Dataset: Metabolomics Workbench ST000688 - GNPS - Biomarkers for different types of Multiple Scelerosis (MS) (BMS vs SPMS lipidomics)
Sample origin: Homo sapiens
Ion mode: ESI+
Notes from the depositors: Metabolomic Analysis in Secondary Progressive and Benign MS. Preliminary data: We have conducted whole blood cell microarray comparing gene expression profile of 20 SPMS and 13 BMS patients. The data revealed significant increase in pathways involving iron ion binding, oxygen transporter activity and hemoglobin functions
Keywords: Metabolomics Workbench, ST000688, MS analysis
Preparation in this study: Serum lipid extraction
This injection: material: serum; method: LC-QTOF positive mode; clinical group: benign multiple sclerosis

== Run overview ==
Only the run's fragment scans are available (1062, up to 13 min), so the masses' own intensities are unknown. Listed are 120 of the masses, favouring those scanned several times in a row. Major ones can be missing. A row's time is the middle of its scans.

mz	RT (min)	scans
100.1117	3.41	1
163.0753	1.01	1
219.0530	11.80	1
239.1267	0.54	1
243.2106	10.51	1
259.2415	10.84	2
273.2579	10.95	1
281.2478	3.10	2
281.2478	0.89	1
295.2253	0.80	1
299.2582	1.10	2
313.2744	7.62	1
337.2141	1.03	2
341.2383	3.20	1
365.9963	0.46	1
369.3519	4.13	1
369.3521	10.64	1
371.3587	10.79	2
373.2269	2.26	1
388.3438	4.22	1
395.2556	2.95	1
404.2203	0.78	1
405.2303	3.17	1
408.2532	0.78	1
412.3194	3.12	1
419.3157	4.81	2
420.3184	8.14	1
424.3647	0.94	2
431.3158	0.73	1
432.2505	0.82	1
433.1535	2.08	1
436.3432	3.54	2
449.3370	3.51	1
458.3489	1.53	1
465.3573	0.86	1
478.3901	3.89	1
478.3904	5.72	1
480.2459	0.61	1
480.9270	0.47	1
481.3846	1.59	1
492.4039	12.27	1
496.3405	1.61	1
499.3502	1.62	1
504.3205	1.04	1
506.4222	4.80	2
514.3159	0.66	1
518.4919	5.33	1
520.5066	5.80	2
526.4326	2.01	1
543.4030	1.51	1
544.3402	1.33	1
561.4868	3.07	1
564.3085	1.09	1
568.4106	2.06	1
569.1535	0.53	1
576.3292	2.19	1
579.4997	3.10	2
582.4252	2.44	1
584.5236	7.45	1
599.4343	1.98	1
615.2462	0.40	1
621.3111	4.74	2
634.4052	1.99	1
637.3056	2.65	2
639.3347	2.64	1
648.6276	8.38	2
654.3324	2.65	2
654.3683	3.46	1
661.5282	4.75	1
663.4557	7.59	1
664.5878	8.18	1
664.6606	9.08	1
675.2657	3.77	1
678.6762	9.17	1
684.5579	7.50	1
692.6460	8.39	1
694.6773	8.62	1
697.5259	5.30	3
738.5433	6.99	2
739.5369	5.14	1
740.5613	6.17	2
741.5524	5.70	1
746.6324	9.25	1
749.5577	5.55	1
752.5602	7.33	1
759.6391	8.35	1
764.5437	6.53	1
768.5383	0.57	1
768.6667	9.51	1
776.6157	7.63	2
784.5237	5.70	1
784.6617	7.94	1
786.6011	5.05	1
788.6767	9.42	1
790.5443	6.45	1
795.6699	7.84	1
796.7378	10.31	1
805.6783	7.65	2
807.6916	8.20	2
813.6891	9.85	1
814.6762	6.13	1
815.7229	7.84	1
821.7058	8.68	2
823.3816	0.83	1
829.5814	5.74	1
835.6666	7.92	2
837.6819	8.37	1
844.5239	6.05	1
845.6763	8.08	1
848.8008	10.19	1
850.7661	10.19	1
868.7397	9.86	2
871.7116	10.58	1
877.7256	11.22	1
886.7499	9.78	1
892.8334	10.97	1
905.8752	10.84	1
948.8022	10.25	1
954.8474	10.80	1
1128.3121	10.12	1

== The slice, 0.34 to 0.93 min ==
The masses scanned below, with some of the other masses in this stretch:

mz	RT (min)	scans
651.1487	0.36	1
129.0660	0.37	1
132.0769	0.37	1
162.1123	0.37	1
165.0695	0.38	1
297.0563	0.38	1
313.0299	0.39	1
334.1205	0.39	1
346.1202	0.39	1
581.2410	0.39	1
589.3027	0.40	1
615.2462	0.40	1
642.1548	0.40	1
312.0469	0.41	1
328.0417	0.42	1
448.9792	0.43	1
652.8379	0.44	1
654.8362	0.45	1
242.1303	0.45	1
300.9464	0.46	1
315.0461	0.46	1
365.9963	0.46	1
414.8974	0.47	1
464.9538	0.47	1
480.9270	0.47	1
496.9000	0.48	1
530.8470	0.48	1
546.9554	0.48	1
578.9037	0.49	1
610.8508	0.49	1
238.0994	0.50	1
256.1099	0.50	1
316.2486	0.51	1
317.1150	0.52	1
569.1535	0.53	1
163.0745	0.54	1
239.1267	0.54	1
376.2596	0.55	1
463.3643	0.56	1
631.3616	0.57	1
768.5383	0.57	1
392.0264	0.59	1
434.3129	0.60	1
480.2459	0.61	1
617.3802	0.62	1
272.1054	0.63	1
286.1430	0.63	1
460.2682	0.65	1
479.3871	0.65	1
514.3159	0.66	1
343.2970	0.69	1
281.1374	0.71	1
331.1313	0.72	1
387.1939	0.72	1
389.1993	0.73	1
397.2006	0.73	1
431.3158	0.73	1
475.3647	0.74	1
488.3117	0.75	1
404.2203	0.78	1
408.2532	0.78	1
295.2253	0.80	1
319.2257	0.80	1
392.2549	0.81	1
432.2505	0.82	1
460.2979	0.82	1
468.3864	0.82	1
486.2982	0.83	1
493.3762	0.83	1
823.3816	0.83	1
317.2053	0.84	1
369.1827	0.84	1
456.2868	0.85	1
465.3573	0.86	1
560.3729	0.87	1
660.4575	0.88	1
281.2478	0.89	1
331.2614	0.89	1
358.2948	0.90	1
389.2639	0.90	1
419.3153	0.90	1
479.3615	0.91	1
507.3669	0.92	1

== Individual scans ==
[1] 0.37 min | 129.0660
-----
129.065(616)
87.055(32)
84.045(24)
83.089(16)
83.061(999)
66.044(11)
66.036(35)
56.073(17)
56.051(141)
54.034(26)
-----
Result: Ion formula probably C5H9N2O2+. Another ion of the same compound would help confirm this.

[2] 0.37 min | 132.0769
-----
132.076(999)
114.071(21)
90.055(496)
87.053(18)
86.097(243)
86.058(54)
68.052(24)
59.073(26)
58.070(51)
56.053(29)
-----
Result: Best structure, with high confidence: Creatine, CN(CC(=O)O)C(=N)N (C4H9N3O2, [M+H]+). Confidence 0.93. Class: Carboxylic acids and derivatives.
Possible structures for C4H9N3O2 [M+H]+ (probability):
93% Creatine, CN(CC(=O)O)C(=N)N
7% other
Peaks:
132.076 = C4H10N3O2+ precursor
90.055 = C3H8NO2+ (loss of CH2N2)

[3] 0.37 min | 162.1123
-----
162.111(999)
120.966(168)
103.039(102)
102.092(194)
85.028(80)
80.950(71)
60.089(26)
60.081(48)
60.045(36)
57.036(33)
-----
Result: The ion is C7H16NO3+. Confidence 1.00.
Peaks:
162.111 = C7H16NO3+ precursor
103.039 = C4H7O3+ (loss of C3H9N)
102.092 = C5H12NO+ (loss of C2H4O2)
85.028 = C4H5O2+
60.081 = C3H10N+
60.045 = C2H6NO+

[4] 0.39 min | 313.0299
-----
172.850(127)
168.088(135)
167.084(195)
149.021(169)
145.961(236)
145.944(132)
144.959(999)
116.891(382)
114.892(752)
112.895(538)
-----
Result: Reads as inorganic or metal-containing ion. Confidence 0.65.

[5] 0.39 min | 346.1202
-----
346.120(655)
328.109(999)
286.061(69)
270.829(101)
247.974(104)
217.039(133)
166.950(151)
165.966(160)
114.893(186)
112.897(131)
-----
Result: Likely 3-oxociprofloxacin, O=C1CN(c2cc3c(cc2F)c(=O)c(C(=O)O)cn3C2CC2)CCN1 (C17H16FN3O4, [M+H]+). Confidence 0.70. Class: Quinolines and derivatives.
Possible structures for C17H16FN3O4 [M+H]+ (probability):
70% 3-oxociprofloxacin, O=C1CN(c2cc3c(cc2F)c(=O)c(C(=O)O)cn3C2CC2)CCN1
30% other
Peaks:
346.120 = C17H17FN3O4+ precursor
328.109 = C17H15FN3O3+ (loss of H2O)
286.061 = C14H9FN3O3+ (loss of C3H8O)

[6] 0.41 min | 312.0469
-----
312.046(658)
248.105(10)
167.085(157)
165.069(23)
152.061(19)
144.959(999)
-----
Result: Formula candidates: C13H15NO4PS+, score 0.14.

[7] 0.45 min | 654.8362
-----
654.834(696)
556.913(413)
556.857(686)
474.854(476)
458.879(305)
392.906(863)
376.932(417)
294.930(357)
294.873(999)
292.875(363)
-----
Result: Reads as inorganic or metal-containing ion. Confidence 0.80.

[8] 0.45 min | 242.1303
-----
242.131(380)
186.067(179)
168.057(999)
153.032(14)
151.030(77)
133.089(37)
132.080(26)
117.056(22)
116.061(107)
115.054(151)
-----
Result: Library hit: threo-Dihydrobupropion; C13H20ClNO; [M+H]+; CC(NC(C)(C)C)C(O)c1cccc(Cl)c1. (Benzene and substituted derivatives).
Peaks:
242.131 = C13H21ClNO+ precursor
186.067 = C9H13ClNO+ from *NC(C)C(O)c1cccc(Cl)c1
168.057 = C9H11ClN+ (loss of C4H10O)
132.080 = C9H10N+
116.061 = C9H8+•
115.054 = C9H7+

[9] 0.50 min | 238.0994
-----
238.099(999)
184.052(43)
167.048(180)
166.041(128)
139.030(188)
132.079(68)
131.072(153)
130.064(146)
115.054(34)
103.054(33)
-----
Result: The ion is C13H17ClNO+. Confidence 1.00.
Peaks:
238.099 = C13H17ClNO+ precursor
184.052 = C9H11ClNO+ (loss of C4H6)
166.041 = C9H9ClN+ (loss of C4H8O)
139.030 = C8H8Cl+ (loss of C5H9NO)
131.072 = C9H9N+•
115.054 = C9H7+
103.054 = C8H7+

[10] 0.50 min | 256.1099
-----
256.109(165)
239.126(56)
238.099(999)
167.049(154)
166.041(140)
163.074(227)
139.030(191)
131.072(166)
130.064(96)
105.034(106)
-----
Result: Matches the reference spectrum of Radafaxine. Formula C13H18ClNO2, ion [M+H]+, structure CC1NC(C)(C)COC1(O)c1cccc(Cl)c1. The spectrum does not separate it from hydroxybupropion (CC(NC(C)(C)CO)C(=O)c1cccc(Cl)c1). Belongs to Organoheterocyclic compounds > Oxazinanes.
Peaks:
256.109 = C13H19ClNO2+ precursor
238.099 = C13H17ClNO+ (loss of H2O)
167.049 = C9H10ClN+•
166.041 = C9H9ClN+ (loss of C4H10O2)
139.030 = C8H8Cl+
131.072 = C9H9N+•
130.064 = C9H8N+

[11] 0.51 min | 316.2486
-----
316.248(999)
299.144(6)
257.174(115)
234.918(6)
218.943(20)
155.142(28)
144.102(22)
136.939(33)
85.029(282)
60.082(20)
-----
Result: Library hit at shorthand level: CAR 10:0 | C17H33NO4 | [M+H]+. The spectrum gives chain length, not branching or attachment site. (acylcarnitine).
Peaks:
316.248 = C17H34NO4+ precursor
257.174 = C14H25O4+ (loss of C3H9N)
155.142 = C10H19O+
144.102 = C7H14NO2+
85.029 = C4H5O2+

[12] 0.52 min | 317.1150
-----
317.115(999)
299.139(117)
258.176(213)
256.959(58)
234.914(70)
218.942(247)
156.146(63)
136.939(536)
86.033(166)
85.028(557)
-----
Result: By mass alone: 85.028 C4H5O2+.

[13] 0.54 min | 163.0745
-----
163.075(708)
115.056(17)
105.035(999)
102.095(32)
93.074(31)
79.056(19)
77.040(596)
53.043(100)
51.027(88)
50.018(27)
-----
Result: Ion formula probably C10H11O2+. May be an in-source fragment.

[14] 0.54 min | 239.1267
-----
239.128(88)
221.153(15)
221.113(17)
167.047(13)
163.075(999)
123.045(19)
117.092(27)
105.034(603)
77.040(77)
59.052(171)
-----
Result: Likely formula C13H18O4 ([M+H]+, ion C13H19O4+). Confidence 0.97. Class: Benzene and substituted derivatives.
Peaks:
239.128 = C13H19O4+ precursor
163.075 = C10H11O2+ (loss of C3H8O2)
105.034 = C7H5O+

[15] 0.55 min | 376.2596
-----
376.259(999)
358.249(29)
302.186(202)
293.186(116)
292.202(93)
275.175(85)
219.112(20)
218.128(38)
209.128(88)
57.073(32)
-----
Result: The ion is C21H34N3O3+. Confidence 0.94. Class: Benzene and substituted derivatives.
Peaks:
376.259 = C21H34N3O3+ precursor
358.249 = C21H32N3O2+ (loss of H2O)
302.186 = C17H24N3O2+ (loss of C4H10O)
293.186 = C16H25N2O3+ (loss of C5H9N)
292.202 = C16H26N3O2+ (loss of C5H8O)
275.175 = C16H23N2O2+
219.112 = C12H15N2O2+
218.128 = C12H16N3O+
209.128 = C11H17N2O2+

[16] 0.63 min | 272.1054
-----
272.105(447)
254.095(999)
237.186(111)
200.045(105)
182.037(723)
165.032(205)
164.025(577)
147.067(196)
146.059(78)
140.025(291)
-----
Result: Formula candidates: C11H18N3O3S+, score 0.44.

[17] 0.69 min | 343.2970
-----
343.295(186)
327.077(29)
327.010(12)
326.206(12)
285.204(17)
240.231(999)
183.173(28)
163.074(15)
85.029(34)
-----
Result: The ion is C19H39N2O3+. Confidence 0.96. Class: Carboxylic acids and derivatives.
Peaks:
343.295 = C19H39N2O3+ precursor
240.231 = C15H30NO+

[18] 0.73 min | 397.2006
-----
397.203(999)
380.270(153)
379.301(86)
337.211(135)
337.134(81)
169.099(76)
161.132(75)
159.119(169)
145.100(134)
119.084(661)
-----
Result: By mass alone: 161.132 C12H17+, 145.100 C11H13+, 119.084 C9H11+.

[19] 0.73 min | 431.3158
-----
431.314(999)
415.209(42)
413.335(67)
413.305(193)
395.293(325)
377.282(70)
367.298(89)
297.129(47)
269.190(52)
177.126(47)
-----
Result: The ion is C27H43O4+. Confidence 1.00.
Peaks:
431.314 = C27H43O4+ precursor
413.305 = C27H41O3+ (loss of H2O)
395.293 = C27H39O2+ (loss of 2 H2O)
377.282 = C27H37O+ (loss of 3 H2O)
367.298 = C26H39O+ (loss of CH2O2 + H2O)
269.190 = C19H25O+
177.126 = C12H17O+

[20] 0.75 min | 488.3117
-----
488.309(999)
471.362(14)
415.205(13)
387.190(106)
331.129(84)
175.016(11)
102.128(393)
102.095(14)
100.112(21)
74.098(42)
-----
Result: By mass alone: 102.128 C6H16N+, 100.112 C6H14N+. Formula candidates: C27H42N3O5+, score 0.09.

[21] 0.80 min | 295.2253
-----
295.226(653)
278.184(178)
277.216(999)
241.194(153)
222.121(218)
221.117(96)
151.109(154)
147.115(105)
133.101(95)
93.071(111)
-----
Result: Ion formula probably C18H31O3+. Confidence 0.84.
Peaks:
295.226 = C18H31O3+ precursor
277.216 = C18H29O2+ (loss of H2O)
241.194 = C18H25+ (loss of 3 H2O)
147.115 = C11H15+
133.101 = C10H13+

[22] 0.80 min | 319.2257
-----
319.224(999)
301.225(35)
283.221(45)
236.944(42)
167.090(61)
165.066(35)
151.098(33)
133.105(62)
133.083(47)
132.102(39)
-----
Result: Ion formula probably C18H32NaO3+. Another ion of the same compound would help confirm this.

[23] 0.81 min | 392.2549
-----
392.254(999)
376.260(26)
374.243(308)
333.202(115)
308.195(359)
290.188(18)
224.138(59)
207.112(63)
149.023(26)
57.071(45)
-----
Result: The ion is C21H34N3O4+. Confidence 1.00. Class: Benzene and substituted derivatives.
Peaks:
392.254 = C21H34N3O4+ precursor
374.243 = C21H32N3O3+ (loss of H2O)
333.202 = C18H27N3O3+•
308.195 = C16H26N3O3+ (loss of C5H8O)
224.138 = C11H18N3O2+
207.112 = C11H15N2O2+
149.023 = C8H5O3+

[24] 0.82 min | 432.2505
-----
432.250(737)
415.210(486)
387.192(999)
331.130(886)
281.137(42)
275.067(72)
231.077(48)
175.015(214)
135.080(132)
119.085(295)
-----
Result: Mass differences fit C2H7N to 387.192. By mass alone: 119.085 C9H11+. Formula candidates: C21H39NO6P+, score 0.28.

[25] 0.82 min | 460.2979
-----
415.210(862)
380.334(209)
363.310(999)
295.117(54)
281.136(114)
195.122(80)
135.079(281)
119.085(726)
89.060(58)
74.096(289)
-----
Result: By mass alone: 119.085 C9H11+, 89.060 C4H9O2+, 74.096 C4H12N+.

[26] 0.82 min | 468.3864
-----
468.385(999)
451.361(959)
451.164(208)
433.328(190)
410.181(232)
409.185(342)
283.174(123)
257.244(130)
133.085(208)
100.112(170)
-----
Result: By mass alone: 100.112 C6H14N+.

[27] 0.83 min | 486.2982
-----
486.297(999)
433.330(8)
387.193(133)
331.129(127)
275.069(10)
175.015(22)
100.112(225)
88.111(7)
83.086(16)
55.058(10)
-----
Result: By mass alone: 100.112 C6H14N+, 83.086 C6H11+.

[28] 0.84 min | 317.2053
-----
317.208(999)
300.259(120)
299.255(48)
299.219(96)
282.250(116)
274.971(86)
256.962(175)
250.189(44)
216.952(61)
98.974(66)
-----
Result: Not annotated.

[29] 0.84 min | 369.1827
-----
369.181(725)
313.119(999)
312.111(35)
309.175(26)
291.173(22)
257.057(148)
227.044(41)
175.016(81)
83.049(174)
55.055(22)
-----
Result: Ion formula probably C21H25N2O4+. Confidence 0.73.
Peaks:
369.181 = C21H25N2O4+ precursor
313.119 = C17H17N2O4+ (loss of C4H8)
227.044 = C12H7N2O3+
83.049 = C5H7O+

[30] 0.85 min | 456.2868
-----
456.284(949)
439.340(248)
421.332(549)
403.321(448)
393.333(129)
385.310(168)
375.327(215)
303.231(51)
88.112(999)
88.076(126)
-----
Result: By mass alone: 88.112 C5H14N+, 88.076 C4H10NO+.

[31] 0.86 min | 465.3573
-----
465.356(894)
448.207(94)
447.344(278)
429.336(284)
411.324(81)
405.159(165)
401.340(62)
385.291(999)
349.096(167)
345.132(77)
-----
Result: Ion formula probably C28H49O5+. A better scan would help confirm this.

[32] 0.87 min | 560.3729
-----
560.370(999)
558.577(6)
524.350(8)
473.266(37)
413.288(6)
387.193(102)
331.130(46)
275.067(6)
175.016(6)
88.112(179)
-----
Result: By mass alone: 88.112 C5H14N+. Formula candidates: C29H55NO7P+, score 0.35.

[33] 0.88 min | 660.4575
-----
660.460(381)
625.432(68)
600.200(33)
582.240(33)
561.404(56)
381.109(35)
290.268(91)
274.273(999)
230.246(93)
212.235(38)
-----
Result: Formula candidates: C35H67NO8P+, score 0.11.

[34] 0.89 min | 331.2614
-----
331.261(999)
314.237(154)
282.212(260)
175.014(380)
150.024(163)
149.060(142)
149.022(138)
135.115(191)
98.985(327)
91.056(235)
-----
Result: Ion formula probably C22H35O2+. This spectrum alone may not be enough to confirm it.

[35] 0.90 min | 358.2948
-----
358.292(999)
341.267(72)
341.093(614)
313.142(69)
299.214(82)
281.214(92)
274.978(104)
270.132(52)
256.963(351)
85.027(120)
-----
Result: Ion formula probably C20H40NO4+. This spectrum alone may not be enough to confirm it.

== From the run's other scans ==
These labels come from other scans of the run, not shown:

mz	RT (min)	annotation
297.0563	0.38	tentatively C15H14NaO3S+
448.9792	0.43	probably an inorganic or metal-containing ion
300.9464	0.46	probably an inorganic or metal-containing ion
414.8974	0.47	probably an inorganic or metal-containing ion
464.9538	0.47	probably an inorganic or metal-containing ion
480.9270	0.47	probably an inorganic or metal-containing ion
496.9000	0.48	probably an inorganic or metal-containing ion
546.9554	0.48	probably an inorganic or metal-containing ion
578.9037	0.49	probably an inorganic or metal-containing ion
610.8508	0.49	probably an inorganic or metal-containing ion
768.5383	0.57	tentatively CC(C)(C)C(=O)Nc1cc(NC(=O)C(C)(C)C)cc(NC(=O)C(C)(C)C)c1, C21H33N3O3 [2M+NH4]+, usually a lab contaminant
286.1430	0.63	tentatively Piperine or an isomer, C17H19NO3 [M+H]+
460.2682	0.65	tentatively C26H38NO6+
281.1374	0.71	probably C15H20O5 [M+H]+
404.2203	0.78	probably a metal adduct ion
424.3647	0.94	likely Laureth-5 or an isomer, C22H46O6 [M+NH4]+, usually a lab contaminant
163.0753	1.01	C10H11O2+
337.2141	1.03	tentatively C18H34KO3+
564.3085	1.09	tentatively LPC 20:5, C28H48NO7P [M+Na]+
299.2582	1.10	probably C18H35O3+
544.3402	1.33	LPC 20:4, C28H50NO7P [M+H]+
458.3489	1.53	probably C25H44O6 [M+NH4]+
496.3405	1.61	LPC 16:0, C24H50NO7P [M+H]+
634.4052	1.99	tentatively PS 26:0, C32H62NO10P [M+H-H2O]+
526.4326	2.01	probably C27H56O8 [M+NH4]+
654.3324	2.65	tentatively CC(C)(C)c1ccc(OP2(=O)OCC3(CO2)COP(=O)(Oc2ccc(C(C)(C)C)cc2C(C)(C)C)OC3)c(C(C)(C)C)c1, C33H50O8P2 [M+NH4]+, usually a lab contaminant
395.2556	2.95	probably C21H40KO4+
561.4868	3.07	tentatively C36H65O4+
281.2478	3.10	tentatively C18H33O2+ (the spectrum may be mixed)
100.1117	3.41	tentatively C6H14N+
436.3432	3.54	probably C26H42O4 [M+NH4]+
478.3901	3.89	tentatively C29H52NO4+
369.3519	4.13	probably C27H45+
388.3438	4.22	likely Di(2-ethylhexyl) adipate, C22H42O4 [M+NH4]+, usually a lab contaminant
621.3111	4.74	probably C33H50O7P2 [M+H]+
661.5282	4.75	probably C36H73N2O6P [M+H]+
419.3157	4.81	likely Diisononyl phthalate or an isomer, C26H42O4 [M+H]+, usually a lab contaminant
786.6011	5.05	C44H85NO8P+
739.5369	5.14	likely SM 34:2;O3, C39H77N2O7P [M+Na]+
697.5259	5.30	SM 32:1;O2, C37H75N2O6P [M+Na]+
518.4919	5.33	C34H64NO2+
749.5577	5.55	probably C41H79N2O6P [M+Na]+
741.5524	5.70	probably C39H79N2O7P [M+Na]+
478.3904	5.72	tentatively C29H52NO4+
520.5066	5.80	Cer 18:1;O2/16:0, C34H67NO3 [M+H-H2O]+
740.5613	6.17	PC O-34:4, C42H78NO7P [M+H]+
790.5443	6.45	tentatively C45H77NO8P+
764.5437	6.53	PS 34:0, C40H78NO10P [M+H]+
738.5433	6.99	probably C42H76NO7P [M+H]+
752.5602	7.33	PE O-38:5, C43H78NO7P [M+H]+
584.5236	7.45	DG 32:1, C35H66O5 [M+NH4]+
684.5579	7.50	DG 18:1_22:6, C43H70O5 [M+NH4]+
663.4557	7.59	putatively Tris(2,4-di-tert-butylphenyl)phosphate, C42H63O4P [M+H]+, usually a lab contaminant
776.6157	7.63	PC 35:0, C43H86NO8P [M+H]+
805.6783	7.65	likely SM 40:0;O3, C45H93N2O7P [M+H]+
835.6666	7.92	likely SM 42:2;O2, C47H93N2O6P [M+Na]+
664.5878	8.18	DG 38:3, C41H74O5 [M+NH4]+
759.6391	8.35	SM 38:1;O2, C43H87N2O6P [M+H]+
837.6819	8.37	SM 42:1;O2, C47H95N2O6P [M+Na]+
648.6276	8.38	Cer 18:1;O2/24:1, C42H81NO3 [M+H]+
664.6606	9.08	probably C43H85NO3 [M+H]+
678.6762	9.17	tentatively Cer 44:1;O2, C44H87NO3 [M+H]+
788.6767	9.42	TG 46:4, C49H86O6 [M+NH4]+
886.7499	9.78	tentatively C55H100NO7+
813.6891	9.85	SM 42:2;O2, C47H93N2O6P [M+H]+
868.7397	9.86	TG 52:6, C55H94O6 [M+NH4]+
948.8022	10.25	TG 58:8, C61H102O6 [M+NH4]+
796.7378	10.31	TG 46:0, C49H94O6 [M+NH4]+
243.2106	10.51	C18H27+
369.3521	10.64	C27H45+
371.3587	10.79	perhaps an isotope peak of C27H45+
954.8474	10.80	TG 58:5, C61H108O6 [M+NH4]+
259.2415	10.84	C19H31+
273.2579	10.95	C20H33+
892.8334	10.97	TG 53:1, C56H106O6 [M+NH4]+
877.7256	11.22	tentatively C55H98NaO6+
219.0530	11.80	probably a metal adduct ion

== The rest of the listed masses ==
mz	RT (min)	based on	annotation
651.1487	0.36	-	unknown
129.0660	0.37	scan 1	tentatively C5H9N2O2+
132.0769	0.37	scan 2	Creatine, C4H9N3O2 [M+H]+
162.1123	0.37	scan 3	C7H16NO3+
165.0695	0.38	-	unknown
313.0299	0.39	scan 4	probably an inorganic or metal-containing ion
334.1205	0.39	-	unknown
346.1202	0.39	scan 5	likely 3-oxociprofloxacin, C17H16FN3O4 [M+H]+
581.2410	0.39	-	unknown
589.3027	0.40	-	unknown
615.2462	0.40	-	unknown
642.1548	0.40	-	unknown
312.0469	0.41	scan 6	unknown
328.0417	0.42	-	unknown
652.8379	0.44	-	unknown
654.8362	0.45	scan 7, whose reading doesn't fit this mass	unknown
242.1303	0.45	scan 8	putatively threo-Dihydrobupropion, C13H20ClNO [M+H]+
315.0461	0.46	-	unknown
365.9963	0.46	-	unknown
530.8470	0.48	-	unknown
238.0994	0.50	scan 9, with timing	probably [M+H-H2O]+ of the molecule that gives 256.1099 (putatively Radafaxine or an isomer)
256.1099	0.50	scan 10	putatively Radafaxine or an isomer, C13H18ClNO2 [M+H]+
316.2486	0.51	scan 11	putatively CAR 10:0, C17H33NO4 [M+H]+
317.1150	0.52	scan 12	unknown
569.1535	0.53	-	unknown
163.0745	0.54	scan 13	tentatively C10H11O2+
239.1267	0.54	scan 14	probably C13H18O4 [M+H]+
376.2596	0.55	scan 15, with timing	probably [M+H]+ of the molecule that gives 768.5383 (C21H33N3O3), usually a lab contaminant
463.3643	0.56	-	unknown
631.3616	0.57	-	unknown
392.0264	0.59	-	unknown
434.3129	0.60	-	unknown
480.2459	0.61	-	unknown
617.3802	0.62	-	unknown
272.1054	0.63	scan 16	unknown
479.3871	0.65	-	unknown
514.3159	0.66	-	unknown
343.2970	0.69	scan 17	C19H39N2O3+
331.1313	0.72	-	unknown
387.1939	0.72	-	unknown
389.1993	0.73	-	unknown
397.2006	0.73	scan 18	unknown
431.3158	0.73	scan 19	C27H43O4+
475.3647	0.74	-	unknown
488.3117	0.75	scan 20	unknown
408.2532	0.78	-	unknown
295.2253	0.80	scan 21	tentatively C18H31O3+
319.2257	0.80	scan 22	tentatively C18H32NaO3+
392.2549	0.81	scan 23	C21H34N3O4+
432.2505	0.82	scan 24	unknown
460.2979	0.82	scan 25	unknown
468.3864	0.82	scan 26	unknown
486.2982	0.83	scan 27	unknown
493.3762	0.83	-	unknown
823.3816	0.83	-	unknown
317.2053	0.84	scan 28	unknown
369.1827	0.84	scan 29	tentatively C21H25N2O4+
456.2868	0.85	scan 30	unknown
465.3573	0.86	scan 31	tentatively C28H49O5+
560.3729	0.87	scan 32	unknown
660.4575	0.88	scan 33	unknown
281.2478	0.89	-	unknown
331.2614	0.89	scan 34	tentatively C22H35O2+
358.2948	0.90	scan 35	tentatively C20H40NO4+
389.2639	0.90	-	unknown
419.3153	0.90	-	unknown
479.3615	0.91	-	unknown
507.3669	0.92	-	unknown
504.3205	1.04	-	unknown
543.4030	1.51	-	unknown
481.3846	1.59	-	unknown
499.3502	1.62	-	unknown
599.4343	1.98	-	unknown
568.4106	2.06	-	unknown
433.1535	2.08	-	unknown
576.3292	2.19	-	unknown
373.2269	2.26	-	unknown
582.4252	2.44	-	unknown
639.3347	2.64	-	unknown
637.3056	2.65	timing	probably [M+H]+ of the molecule that gives 654.3324 (C33H50O8P2), usually a lab contaminant
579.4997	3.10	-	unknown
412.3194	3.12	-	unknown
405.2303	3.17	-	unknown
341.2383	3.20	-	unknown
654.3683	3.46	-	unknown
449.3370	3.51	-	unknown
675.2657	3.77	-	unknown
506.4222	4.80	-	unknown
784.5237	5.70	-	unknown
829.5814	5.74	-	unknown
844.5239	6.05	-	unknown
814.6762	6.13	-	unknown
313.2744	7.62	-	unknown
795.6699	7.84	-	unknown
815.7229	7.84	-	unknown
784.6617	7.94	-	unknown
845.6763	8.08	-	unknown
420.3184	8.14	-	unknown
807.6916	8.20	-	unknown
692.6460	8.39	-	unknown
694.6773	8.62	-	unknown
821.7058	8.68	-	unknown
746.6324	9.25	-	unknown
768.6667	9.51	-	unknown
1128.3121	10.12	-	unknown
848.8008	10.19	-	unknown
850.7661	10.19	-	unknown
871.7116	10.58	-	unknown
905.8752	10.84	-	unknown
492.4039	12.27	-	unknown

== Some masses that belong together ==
- At 0.50 min, 2 masses probably come from one molecule, putatively Radafaxine or an isomer (C13H18ClNO2): 256.1099 [M+H]+ and 238.0994 [M+H-H2O]+.
- At 0.57 min, 2 masses probably come from one molecule, tentatively CC(C)(C)C(=O)Nc1cc(NC(=O)C(C)(C)C)cc(NC(=O)C(C)(C)C)c1 (C21H33N3O3), usually a lab contaminant: 768.5383 [2M+NH4]+ and 376.2596 [M+H]+.
- At 2.65 min, 2 masses probably come from one molecule, tentatively CC(C)(C)c1ccc(OP2(=O)OCC3(CO2)COP(=O)(Oc2ccc(C(C)(C)C)cc2C(C)(C)C)OC3)c(C(C)(C)C)c1 (C33H50O8P2), usually a lab contaminant: 654.3324 [M+NH4]+ and 637.3056 [M+H]+.